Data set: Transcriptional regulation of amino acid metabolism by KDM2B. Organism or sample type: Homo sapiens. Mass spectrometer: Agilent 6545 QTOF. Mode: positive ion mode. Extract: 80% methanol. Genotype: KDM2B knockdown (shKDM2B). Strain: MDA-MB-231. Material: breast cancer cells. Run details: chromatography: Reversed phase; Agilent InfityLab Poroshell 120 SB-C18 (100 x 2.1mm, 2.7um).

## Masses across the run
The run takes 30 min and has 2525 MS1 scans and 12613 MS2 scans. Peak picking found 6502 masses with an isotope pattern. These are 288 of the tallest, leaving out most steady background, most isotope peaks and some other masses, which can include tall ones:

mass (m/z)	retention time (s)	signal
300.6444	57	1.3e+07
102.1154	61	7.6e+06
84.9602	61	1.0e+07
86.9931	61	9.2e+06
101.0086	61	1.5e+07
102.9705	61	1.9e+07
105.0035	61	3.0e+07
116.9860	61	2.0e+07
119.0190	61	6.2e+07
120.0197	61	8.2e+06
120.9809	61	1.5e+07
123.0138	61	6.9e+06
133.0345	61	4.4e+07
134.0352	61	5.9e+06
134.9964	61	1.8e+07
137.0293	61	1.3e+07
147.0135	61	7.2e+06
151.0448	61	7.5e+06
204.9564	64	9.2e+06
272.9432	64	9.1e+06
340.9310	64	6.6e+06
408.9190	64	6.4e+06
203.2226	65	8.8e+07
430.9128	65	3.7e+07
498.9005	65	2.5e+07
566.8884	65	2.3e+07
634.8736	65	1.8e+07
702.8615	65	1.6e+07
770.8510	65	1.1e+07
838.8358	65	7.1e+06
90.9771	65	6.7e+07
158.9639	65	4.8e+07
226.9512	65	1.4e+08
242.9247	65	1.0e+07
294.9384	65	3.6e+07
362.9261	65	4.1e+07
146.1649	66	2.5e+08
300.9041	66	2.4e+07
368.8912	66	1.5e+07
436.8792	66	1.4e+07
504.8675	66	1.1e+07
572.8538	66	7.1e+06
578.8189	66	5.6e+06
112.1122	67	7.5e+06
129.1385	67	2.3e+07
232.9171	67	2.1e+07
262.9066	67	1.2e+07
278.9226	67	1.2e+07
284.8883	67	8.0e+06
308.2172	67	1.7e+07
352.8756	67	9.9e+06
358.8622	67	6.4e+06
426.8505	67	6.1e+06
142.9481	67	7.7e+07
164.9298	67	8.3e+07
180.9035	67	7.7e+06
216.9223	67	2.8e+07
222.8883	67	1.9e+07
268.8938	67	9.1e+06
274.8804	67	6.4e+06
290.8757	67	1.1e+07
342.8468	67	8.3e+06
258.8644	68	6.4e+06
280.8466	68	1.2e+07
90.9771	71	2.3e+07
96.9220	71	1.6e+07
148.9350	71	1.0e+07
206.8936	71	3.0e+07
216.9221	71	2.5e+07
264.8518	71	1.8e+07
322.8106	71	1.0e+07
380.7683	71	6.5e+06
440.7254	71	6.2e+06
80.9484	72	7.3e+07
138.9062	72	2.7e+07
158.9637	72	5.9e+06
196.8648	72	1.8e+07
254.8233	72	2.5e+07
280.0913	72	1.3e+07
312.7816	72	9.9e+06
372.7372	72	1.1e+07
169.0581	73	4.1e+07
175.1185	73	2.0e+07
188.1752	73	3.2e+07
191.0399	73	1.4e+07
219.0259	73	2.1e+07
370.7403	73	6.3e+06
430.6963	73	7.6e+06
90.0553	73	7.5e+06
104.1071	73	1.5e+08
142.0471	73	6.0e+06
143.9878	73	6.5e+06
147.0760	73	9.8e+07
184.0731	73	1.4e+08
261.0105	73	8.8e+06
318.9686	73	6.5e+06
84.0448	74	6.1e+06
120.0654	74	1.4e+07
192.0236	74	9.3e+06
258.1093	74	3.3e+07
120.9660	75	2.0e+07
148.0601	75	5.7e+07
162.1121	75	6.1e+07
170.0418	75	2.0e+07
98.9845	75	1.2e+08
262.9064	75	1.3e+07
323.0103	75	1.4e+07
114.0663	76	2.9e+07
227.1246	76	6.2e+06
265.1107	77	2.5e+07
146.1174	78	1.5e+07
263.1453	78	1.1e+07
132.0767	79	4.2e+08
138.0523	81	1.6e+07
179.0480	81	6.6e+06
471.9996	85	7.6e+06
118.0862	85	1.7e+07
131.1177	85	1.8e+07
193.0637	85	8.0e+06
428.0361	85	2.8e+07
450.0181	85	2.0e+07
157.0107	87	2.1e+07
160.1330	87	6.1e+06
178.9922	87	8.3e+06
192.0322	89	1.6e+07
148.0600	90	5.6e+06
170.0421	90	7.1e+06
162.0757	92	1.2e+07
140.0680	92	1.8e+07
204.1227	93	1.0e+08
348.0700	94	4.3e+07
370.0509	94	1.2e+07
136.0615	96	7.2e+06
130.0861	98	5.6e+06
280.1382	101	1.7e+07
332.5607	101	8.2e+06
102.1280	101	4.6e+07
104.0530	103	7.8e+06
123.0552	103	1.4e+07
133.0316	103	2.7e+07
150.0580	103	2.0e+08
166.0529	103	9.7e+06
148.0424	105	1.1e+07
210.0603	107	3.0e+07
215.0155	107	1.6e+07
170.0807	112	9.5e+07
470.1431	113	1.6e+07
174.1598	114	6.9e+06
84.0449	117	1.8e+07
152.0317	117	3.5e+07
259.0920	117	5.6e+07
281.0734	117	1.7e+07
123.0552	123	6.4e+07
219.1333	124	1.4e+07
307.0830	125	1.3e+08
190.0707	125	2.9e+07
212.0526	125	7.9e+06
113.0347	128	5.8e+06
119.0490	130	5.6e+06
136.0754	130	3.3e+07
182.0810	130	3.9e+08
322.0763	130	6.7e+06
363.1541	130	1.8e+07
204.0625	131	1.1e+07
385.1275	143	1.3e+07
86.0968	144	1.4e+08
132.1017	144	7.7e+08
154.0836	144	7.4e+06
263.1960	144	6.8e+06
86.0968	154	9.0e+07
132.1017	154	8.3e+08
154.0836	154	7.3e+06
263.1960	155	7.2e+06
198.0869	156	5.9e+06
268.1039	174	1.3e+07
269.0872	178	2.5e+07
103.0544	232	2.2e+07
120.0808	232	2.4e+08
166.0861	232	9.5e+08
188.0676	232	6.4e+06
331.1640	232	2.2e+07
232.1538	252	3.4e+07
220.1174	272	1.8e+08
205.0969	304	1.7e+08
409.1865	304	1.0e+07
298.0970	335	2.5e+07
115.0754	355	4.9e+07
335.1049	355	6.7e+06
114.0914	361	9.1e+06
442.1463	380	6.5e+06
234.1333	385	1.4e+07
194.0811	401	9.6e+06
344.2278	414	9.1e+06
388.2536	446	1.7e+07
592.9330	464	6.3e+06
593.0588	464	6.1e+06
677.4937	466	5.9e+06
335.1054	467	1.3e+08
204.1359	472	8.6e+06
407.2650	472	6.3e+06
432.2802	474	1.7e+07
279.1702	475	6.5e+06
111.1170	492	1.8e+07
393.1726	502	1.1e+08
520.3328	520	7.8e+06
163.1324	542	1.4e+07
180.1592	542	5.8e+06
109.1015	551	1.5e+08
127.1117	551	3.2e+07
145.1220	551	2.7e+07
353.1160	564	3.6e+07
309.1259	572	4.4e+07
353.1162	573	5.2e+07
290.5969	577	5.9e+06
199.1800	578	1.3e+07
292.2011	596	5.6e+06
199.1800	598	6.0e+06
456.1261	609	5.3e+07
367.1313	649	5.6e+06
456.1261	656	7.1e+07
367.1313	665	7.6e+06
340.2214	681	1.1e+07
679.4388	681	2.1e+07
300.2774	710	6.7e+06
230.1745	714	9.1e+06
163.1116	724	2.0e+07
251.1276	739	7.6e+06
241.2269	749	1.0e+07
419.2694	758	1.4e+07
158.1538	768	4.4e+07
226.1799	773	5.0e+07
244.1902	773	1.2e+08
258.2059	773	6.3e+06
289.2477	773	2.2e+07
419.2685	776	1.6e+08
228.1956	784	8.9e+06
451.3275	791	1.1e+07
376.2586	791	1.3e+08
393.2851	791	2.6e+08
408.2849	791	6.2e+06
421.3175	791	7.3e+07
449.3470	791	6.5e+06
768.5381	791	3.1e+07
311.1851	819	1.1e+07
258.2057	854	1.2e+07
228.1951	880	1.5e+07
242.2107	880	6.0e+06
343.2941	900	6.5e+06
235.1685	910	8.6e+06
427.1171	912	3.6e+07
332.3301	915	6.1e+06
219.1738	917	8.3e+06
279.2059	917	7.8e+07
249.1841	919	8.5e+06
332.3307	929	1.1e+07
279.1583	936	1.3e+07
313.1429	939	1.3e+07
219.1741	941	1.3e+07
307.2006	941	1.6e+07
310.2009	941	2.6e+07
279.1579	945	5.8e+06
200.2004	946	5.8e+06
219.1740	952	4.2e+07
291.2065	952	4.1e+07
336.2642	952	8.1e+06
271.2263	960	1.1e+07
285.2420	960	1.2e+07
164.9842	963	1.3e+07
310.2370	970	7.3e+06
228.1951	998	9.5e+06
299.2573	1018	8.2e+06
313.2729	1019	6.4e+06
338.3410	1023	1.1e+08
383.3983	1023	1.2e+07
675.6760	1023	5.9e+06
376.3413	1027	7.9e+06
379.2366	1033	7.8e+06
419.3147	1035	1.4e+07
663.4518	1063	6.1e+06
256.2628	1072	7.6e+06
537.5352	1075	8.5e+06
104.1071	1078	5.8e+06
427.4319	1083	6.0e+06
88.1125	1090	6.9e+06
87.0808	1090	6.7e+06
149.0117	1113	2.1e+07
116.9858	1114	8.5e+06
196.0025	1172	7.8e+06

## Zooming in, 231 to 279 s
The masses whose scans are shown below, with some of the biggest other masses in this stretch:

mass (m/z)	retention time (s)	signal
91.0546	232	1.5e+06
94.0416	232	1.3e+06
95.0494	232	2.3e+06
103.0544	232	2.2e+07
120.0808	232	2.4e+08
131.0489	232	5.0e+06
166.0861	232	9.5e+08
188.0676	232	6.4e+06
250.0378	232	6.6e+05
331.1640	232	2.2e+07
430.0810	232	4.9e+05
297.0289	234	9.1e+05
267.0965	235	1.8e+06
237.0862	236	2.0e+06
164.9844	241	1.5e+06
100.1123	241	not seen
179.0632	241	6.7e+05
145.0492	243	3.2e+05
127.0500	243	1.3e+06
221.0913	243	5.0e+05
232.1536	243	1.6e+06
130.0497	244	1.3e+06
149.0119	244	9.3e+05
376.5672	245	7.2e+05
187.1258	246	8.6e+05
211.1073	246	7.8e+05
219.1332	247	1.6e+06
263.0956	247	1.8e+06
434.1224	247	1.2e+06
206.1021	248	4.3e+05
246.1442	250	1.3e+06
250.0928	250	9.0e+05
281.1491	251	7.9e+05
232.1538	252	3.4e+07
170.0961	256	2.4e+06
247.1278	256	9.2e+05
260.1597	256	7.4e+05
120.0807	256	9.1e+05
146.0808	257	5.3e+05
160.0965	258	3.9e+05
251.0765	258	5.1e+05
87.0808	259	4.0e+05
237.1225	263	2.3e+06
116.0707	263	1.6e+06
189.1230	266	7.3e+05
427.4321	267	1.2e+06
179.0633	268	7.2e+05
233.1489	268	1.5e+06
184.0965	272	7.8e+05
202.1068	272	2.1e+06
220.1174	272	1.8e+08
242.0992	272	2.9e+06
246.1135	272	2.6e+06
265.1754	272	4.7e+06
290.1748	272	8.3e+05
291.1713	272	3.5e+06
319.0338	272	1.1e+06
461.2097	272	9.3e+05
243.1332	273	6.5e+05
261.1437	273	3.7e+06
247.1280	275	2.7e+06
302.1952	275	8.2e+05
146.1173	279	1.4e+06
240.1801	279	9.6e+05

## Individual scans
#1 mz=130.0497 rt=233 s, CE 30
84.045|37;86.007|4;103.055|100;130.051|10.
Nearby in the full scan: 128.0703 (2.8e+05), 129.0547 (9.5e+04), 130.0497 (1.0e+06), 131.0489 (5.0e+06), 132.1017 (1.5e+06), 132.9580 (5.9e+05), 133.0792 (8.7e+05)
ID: C5H8NO3+; most likely C5H7NO3 as [M+H]+. No structure assigned. Much of the strong signal is not assigned to this ion.

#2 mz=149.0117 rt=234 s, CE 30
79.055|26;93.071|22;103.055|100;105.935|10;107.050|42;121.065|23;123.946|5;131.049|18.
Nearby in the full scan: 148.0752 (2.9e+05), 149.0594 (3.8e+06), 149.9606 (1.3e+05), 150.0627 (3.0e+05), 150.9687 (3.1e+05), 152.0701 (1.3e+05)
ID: Likely iron adduct ion: FeCH9N4O+. This scan alone may not settle the call. (p = 0.95)

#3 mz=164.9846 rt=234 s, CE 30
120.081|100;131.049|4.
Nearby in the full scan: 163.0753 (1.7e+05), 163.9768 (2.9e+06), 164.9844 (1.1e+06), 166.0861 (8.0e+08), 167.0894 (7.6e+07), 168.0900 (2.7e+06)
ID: Likely inorganic or metal-containing ion. This scan alone may not settle the call. (p = 0.75)

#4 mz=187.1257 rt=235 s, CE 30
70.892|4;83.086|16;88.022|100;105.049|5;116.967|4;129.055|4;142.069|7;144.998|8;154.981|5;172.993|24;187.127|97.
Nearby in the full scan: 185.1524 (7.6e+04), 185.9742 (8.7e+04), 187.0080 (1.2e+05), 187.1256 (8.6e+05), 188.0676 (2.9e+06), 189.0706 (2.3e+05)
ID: C9H19N2S+; most likely C9H18N2S as [M+H]+. No structure assigned. (p = 0.72).
Chance of each structure for C9H18N2S [M+H]+:
- 3-cyclohexyl-1,1-dimethylthiourea, CN(C)C(=S)NC1CCCCC1, p=34%
- other, p=66%
Annotated peaks:
- 83.086 C6H11+
- 88.022 C3H6NS+ (C6H13N lost)
- 105.049 C3H9N2S+ (C6H10 lost)
- 142.069 C7H12NS+ (C2H7N lost)
- 187.127 precursor

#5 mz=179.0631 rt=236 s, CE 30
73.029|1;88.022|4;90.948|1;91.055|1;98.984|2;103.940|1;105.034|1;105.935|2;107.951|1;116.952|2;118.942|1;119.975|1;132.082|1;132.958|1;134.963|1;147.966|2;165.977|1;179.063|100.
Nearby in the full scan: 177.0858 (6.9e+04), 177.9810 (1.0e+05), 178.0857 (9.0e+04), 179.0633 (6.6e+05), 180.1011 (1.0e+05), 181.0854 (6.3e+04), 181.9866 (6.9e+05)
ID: Likely inorganic or metal-containing ion. (p = 0.80)

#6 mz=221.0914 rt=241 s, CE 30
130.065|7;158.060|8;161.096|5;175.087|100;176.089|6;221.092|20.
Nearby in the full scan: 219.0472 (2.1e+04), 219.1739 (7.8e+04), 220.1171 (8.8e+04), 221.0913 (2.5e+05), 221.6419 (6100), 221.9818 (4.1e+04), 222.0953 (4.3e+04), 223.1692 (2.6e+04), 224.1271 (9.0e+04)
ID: C11H13N2O3+; most likely C11H12N2O3 as [M+H]+. No structure assigned. (p = 0.93).
Chance of each structure for C11H12N2O3 [M+H]+:
- Oxindolylalanine, NC(CC1C(=O)Nc2ccccc21)C(=O)O, p=37%
- O=C(O)C1CC2c3ccccc3NOC2N1, p=4%
- 2-(3-amino-2-oxo-3,4-dihydro-1H-quinolin-4-yl)acetic acid, NC1C(=O)Nc2ccccc2C1CC(=O)O, p=4%
- O=C(O)C1CC2(O)c3ccccc3NC2N1, p=3%
- other, p=52%
Annotated peaks:
- 130.065 C9H8N+ (C2H5NO3 lost)
- 158.060 C10H8NO+ (CH5NO2 lost)
- 175.087 C10H11N2O+ (CH2O2 lost)
- 221.092 precursor

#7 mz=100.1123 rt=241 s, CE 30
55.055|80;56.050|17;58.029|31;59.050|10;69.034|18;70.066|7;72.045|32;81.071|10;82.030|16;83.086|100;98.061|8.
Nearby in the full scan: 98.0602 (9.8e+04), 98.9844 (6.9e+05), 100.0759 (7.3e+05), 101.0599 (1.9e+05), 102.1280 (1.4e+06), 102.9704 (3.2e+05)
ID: C6H14N+; most likely C6H13N as [M+H]+. No structure assigned. (p = 0.95).
Chance of each structure for C6H13N [M+H]+:
- Cyclohexylamine, NC1CCCCC1, p=27%
- other, p=73%
Annotated peaks:
- 55.055 C4H7+ (C2H7N lost)
- 56.050 C3H6N+ (C3H8 lost)
- 70.066 C4H8N+ (C2H6 lost)
- 83.086 C6H11+ (NH3 lost)

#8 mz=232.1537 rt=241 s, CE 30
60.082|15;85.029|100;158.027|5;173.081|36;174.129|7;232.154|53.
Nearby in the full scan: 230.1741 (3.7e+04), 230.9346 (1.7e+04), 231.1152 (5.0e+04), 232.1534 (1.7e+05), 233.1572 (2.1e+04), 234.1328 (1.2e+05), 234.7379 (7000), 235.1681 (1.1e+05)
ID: acylcarnitine; CAR 4:0; C11H21NO4; [M+H]+.
Annotated peaks:
- 60.082 C3H10N+
- 85.029 C4H5O2+
- 173.081 C8H13O4+ (C3H9N lost)
- 232.154 precursor

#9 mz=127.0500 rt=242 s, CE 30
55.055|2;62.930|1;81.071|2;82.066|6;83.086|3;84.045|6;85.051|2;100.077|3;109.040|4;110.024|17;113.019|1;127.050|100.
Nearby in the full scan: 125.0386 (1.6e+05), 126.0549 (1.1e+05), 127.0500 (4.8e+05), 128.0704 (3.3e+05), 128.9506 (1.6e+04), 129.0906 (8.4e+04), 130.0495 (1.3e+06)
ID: C5H7N2O2+; most likely C5H6N2O2 as [M+H]+. No structure assigned. (p = 0.99). Likely class: Diazines.
Chance of each structure for C5H6N2O2 [M+H]+:
- Thymine, Cc1cnc(O)nc1O, p=38%
- 6-methyl-1H-pyrimidine-2,4-dione, Cc1cc(=O)[nH]c(=O)[nH]1, p=4%
- 6-hydroxy-5-methyl-1H-pyrazin-2-one, Cc1ncc(=O)[nH]c1O, p=3%
- other, p=55%
Annotated peaks:
- 55.055 C4H7+ (CN2O2 lost)
- 84.045 C4H6NO+ (HNCO lost)
- 109.040 C5H5N2O+ (H2O lost)
- 110.024 C5H4NO2+ (NH3 lost)
- 127.050 precursor

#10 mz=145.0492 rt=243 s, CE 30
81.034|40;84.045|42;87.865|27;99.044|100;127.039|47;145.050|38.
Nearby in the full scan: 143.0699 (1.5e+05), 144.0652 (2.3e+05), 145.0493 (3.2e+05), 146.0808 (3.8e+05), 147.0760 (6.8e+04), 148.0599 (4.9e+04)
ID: Composition C6H9O4+; not identified further. Possibly formed in the source. (p = 1.00).
Annotated peaks:
- 81.034 C5H5O+ (CH2O2 + H2O lost)
- 99.044 C5H7O2+ (CH2O2 lost)
- 127.039 C6H7O3+ (H2O lost)
- 145.050 precursor

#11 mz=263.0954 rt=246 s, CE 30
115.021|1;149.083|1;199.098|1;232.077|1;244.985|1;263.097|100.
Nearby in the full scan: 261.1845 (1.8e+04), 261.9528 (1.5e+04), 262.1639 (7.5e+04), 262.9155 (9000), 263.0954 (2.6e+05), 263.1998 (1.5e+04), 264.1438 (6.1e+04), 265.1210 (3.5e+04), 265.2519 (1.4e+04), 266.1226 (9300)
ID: Best structure, with high confidence: Thiochrome, CC1=C(CCO)SC2=Nc3nc(C)ncc3CN21 (C12H14N4OS, [M+H]+). (p = 0.97).
Chance of each structure for C12H14N4OS [M+H]+:
- Thiochrome, CC1=C(CCO)SC2=Nc3nc(C)ncc3CN21, p=97%
- other, p=3%
Annotated peaks:
- 115.021 C5H7OS+
- 149.083 C7H9N4+
- 199.098 C11H11N4+ (CH4OS lost)
- 263.097 precursor

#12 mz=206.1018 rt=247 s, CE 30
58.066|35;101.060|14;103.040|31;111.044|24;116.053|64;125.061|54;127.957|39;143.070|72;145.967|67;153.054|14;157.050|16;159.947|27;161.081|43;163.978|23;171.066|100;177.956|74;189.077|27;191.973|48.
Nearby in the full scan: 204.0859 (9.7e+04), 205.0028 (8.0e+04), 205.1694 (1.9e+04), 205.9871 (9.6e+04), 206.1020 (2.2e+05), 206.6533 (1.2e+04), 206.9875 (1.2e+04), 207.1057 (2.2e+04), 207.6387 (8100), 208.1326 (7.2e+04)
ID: Composition C8H16NO5+; not identified further. (p = 0.93).
Annotated peaks:
- 101.060 C5H9O2+
- 103.040 C4H7O3+
- 111.044 C6H7O2+
- 125.061 C7H9O2+
- 143.070 C7H11O3+ (CH5NO2 lost)
- 153.054 C8H9O3+ (2 H2O + NH3 lost)
- 157.050 C7H9O4+
- 161.081 C7H13O4+ (CH3NO lost)
- 171.066 C8H11O4+ (H2O + NH3 lost)
- 189.077 C8H13O5+ (NH3 lost)

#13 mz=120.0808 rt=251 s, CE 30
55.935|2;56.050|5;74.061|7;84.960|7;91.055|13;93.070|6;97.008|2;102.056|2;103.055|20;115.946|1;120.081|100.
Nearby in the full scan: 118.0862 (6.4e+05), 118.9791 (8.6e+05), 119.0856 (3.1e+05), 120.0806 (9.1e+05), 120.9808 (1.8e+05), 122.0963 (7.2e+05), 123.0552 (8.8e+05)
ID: Composition C8H10N+; not identified further. (p = 1.00).
Annotated peaks:
- 56.050 C3H6N+ (C5H4 lost)
- 91.055 C7H7+ (CH3N lost)
- 93.070 C7H9+ (HCN lost)
- 103.055 C8H7+ (NH3 lost)
- 120.081 precursor

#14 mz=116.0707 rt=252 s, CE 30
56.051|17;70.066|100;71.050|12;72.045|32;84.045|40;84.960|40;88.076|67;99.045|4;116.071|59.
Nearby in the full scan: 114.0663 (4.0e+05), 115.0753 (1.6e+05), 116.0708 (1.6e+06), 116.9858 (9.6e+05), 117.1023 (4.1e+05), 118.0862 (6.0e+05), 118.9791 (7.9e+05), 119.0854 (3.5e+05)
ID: Composition C5H10NO2+; not identified further. Possibly formed in the source. (p = 1.00).
Annotated peaks:
- 56.051 C3H6N+ (C2H4O2 lost)
- 70.066 C4H8N+ (CH2O2 lost)
- 71.050 C4H7O+ (CH3NO lost)
- 72.045 C3H6NO+ (C2H4O lost)
- 84.045 C4H6NO+ (CH4O lost)
- 88.076 C4H10NO+ (CO lost)
- 99.045 C5H7O2+ (NH3 lost)
- 116.071 precursor

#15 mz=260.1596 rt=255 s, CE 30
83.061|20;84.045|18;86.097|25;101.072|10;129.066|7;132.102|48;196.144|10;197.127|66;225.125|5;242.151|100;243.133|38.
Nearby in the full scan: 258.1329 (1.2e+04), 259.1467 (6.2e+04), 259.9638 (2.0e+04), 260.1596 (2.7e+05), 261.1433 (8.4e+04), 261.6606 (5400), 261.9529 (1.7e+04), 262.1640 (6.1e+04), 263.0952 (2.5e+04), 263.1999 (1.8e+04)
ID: C11H22N3O4+; most likely C11H21N3O4 as [M+H]+. No structure assigned. (p = 0.98). Likely class: Carboxylic acids and derivatives.
Chance of each structure for C11H21N3O4 [M+H]+:
- Gln-Ile, CCC(C)C(NC(=O)C(N)CCC(N)=O)C(=O)O, p=10%
- Gln-Leu, CC(C)CC(NC(=O)C(N)CCC(N)=O)C(=O)O, p=6%
- other, p=84%
Annotated peaks:
- 83.061 C4H7N2+
- 84.045 C4H6NO+
- 86.097 C5H12N+
- 101.072 C4H9N2O+
- 129.066 C5H9N2O2+
- 132.102 C6H14NO2+
- 196.144 C10H18N3O+ (CH2O2 + H2O lost)
- 225.125 C11H17N2O3+ (H2O + NH3 lost)
- 242.151 C11H20N3O3+ (H2O lost)

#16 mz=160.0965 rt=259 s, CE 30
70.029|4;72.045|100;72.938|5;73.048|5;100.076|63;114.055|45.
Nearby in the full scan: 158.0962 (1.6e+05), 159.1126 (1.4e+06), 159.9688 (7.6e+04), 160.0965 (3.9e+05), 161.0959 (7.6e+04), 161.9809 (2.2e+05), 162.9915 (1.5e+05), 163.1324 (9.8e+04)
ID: C7H14NO3+; most likely C7H13NO3 as [M+H]+. No structure assigned. (p = 0.97).
Annotated peaks:
- 70.029 C3H4NO+ (C4H10O2 lost)
- 72.045 C3H6NO+ (C4H8O2 lost)
- 100.076 C5H10NO+ (C2H4O2 lost)
- 114.055 C5H8NO2+ (C2H6O lost)

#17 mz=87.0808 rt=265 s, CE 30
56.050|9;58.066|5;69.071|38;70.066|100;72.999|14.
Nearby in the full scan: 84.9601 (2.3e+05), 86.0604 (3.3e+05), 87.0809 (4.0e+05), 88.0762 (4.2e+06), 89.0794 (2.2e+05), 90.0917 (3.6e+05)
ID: Mass differences fit H2O to 69.071. Low-mass fragments fit 69.071 C5H9+, 56.050 C3H6N+. No formula scored well. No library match.

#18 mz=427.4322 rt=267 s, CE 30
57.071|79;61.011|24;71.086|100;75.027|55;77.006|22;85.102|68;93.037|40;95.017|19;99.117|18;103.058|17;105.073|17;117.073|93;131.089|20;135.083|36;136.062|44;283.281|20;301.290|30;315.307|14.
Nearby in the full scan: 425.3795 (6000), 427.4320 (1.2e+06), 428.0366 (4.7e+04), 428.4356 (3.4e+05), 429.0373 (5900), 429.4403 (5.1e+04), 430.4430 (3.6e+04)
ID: Low-mass fragments fit 136.062 C5H6N5+, 99.117 C7H15+, 85.102 C6H13+, 71.086 C5H11+. No formula scored well. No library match.

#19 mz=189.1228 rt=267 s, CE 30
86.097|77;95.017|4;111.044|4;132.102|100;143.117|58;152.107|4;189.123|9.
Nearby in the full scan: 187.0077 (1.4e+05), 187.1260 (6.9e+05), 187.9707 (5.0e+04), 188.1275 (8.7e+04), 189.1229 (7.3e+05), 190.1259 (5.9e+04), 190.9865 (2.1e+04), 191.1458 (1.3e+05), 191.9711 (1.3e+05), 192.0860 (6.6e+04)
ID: C8H17N2O3+; most likely C8H16N2O3 as [M+H]+. No structure assigned. (p = 0.94).
Chance of each structure for C8H16N2O3 [M+H]+:
- Gly-Ile, CCC(C)C(NC(=O)CN)C(=O)O, p=15%
- Gly-Leu, CC(C)CC(NC(=O)CN)C(=O)O, p=12%
- other, p=73%
Annotated peaks:
- 86.097 C5H12N+
- 111.044 C6H7O2+
- 132.102 C6H14NO2+ (C2H3NO lost)
- 189.123 precursor

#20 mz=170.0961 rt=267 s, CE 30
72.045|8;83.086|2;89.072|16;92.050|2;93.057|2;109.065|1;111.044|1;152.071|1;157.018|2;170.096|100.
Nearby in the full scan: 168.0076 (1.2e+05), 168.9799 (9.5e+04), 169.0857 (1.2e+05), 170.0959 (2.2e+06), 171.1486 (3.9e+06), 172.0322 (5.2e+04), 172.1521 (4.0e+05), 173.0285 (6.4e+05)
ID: Composition C12H12N+; not identified further.

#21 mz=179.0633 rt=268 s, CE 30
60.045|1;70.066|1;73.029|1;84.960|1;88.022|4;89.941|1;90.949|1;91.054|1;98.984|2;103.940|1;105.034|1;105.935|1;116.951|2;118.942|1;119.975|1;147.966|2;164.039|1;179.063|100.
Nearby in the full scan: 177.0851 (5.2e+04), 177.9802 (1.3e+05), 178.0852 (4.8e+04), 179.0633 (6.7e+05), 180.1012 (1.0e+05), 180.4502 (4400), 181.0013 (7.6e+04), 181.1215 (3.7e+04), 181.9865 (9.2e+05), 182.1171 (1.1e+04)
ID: Likely inorganic or metal-containing ion. This scan alone may not settle the call. (p = 0.78)

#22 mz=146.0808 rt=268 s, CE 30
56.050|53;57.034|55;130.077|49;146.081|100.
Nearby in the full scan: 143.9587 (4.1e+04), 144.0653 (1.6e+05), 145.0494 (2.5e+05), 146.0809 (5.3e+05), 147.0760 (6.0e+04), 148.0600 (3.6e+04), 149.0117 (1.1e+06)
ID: C6H12NO3+; most likely C6H11NO3 as [M+H]+. No structure assigned. (p = 0.73).
Chance of each structure for C6H11NO3 [M+H]+:
- 2-hydroxy-N-(3-hydroxyprop-2-enyl)propanamide, CC(O)C(=O)NCC=CO, p=8%
- 2-(ethylideneamino)-3-hydroxybutanoic acid, CC=NC(C(=O)O)C(C)O, p=5%
- other, p=87%
Annotated peaks:
- 56.050 C3H6N+ (C3H6O3 lost)
- 57.034 C3H5O+ (C3H7NO2 lost)
- 146.081 precursor

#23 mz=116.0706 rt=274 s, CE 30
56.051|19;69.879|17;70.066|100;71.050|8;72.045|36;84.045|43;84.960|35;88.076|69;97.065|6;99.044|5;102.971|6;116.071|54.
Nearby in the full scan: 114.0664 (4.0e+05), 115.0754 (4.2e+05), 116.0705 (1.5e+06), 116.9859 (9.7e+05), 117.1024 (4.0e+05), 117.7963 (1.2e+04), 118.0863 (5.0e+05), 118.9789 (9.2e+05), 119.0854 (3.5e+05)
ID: C5H10NO2+; most likely C5H9NO2 as [M+H]+. No structure assigned. (p = 0.77).
Annotated peaks:
- 56.051 C3H6N+ (C2H4O2 lost)
- 70.066 C4H8N+ (CH2O2 lost)
- 71.050 C4H7O+ (CH3NO lost)
- 72.045 C3H6NO+ (C2H4O lost)
- 84.045 C4H6NO+ (CH4O lost)
- 88.076 C4H10NO+ (CO lost)
- 99.044 C5H7O2+ (NH3 lost)
- 116.071 precursor

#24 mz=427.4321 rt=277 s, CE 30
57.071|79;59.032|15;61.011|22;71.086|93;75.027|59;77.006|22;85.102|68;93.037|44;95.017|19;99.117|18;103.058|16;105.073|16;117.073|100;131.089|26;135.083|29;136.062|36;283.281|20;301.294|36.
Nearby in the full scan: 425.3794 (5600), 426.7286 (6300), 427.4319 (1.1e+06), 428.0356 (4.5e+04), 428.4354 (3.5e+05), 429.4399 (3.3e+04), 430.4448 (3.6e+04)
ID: Low-mass fragments fit 136.062 C5H6N5+, 99.117 C7H15+, 85.102 C6H13+, 71.086 C5H11+. No formula scored well. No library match.

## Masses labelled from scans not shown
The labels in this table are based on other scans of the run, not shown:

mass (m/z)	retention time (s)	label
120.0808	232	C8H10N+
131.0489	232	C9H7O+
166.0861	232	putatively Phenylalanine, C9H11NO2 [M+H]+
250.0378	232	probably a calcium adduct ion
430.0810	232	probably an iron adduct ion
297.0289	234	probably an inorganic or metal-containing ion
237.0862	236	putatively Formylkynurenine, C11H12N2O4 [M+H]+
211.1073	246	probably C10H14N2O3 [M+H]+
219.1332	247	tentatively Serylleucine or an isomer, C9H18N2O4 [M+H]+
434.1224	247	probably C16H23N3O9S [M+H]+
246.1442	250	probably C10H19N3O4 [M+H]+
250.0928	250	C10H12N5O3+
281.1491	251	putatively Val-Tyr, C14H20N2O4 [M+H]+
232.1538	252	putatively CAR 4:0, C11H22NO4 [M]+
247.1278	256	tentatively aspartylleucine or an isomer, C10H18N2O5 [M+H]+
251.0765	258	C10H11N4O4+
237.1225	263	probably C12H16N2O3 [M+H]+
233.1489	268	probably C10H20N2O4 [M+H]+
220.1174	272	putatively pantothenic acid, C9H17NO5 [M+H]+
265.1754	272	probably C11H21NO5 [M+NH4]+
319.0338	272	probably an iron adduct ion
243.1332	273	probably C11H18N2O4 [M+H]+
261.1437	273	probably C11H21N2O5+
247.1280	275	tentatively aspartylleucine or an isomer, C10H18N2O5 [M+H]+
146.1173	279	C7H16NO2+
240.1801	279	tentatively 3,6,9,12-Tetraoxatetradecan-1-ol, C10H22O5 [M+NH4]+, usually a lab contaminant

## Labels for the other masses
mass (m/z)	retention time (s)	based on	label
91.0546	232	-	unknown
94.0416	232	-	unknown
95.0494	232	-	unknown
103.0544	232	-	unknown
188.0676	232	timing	probably [M+Na]+ of the molecule that gives 166.0861 (putatively Phenylalanine)
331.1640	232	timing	probably [2M+H]+ of the molecule that gives 166.0861 (putatively Phenylalanine)
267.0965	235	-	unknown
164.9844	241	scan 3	probably an inorganic or metal-containing ion
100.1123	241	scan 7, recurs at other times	probably C6H13N [M+H]+ (not in the survey scan, so doubtful) (perhaps background, or a peak's tail)
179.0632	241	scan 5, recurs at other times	probably an inorganic or metal-containing ion (perhaps background, or a peak's tail)
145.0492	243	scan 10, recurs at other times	C6H9O4+ (perhaps background, or a peak's tail)
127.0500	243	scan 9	probably C5H6N2O2 [M+H]+
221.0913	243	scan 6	probably C11H12N2O3 [M+H]+
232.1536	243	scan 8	CAR 4:0, C11H21NO4 [M+H]+
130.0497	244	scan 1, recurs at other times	probably C5H7NO3 [M+H]+ (the spectrum may be mixed) (perhaps background, or a peak's tail)
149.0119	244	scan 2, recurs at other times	probably an iron adduct ion (perhaps background, or a peak's tail)
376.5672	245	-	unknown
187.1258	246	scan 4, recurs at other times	probably C9H18N2S [M+H]+ (perhaps background, or a peak's tail)
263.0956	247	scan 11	Thiochrome, C12H14N4OS [M+H]+
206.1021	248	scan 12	C8H16NO5+
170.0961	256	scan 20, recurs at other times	probably C12H12N+ (perhaps background, or a peak's tail)
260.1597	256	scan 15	probably C11H21N3O4 [M+H]+
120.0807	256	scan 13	C8H10N+
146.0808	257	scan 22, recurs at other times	probably C6H11NO3 [M+H]+ (perhaps background, or a peak's tail)
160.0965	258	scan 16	probably C7H13NO3 [M+H]+
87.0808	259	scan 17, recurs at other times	unknown (perhaps background, or a peak's tail)
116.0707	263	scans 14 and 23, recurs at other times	probably C5H9NO2 [M+H]+ (perhaps background, or a peak's tail)
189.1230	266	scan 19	probably C8H16N2O3 [M+H]+
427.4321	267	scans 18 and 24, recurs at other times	unknown (perhaps background, or a peak's tail)
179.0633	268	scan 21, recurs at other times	probably an inorganic or metal-containing ion (perhaps background, or a peak's tail)
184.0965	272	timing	probably [M+H-2H2O]+ of the molecule that gives 220.1174 (putatively pantothenic acid)
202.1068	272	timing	probably [M+H-H2O]+ of the molecule that gives 220.1174 (putatively pantothenic acid)
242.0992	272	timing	probably [M+Na]+ of the molecule that gives 220.1174 (putatively pantothenic acid)
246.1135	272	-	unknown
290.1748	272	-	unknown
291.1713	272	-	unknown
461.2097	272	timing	probably [2M+Na]+ of the molecule that gives 220.1174 (putatively pantothenic acid)
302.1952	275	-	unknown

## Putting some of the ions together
- At 232 s, 3 masses probably come from one molecule, putatively Phenylalanine (C9H11NO2): 166.0861 [M+H]+, 188.0676 [M+Na]+ and 331.1640 [2M+H]+.
- At 272 s, 5 masses probably come from one molecule, putatively pantothenic acid (C9H17NO5): 220.1174 [M+H]+, 242.0992 [M+Na]+, 202.1068 [M+H-H2O]+, 184.0965 [M+H-2H2O]+ and 461.2097 [2M+Na]+.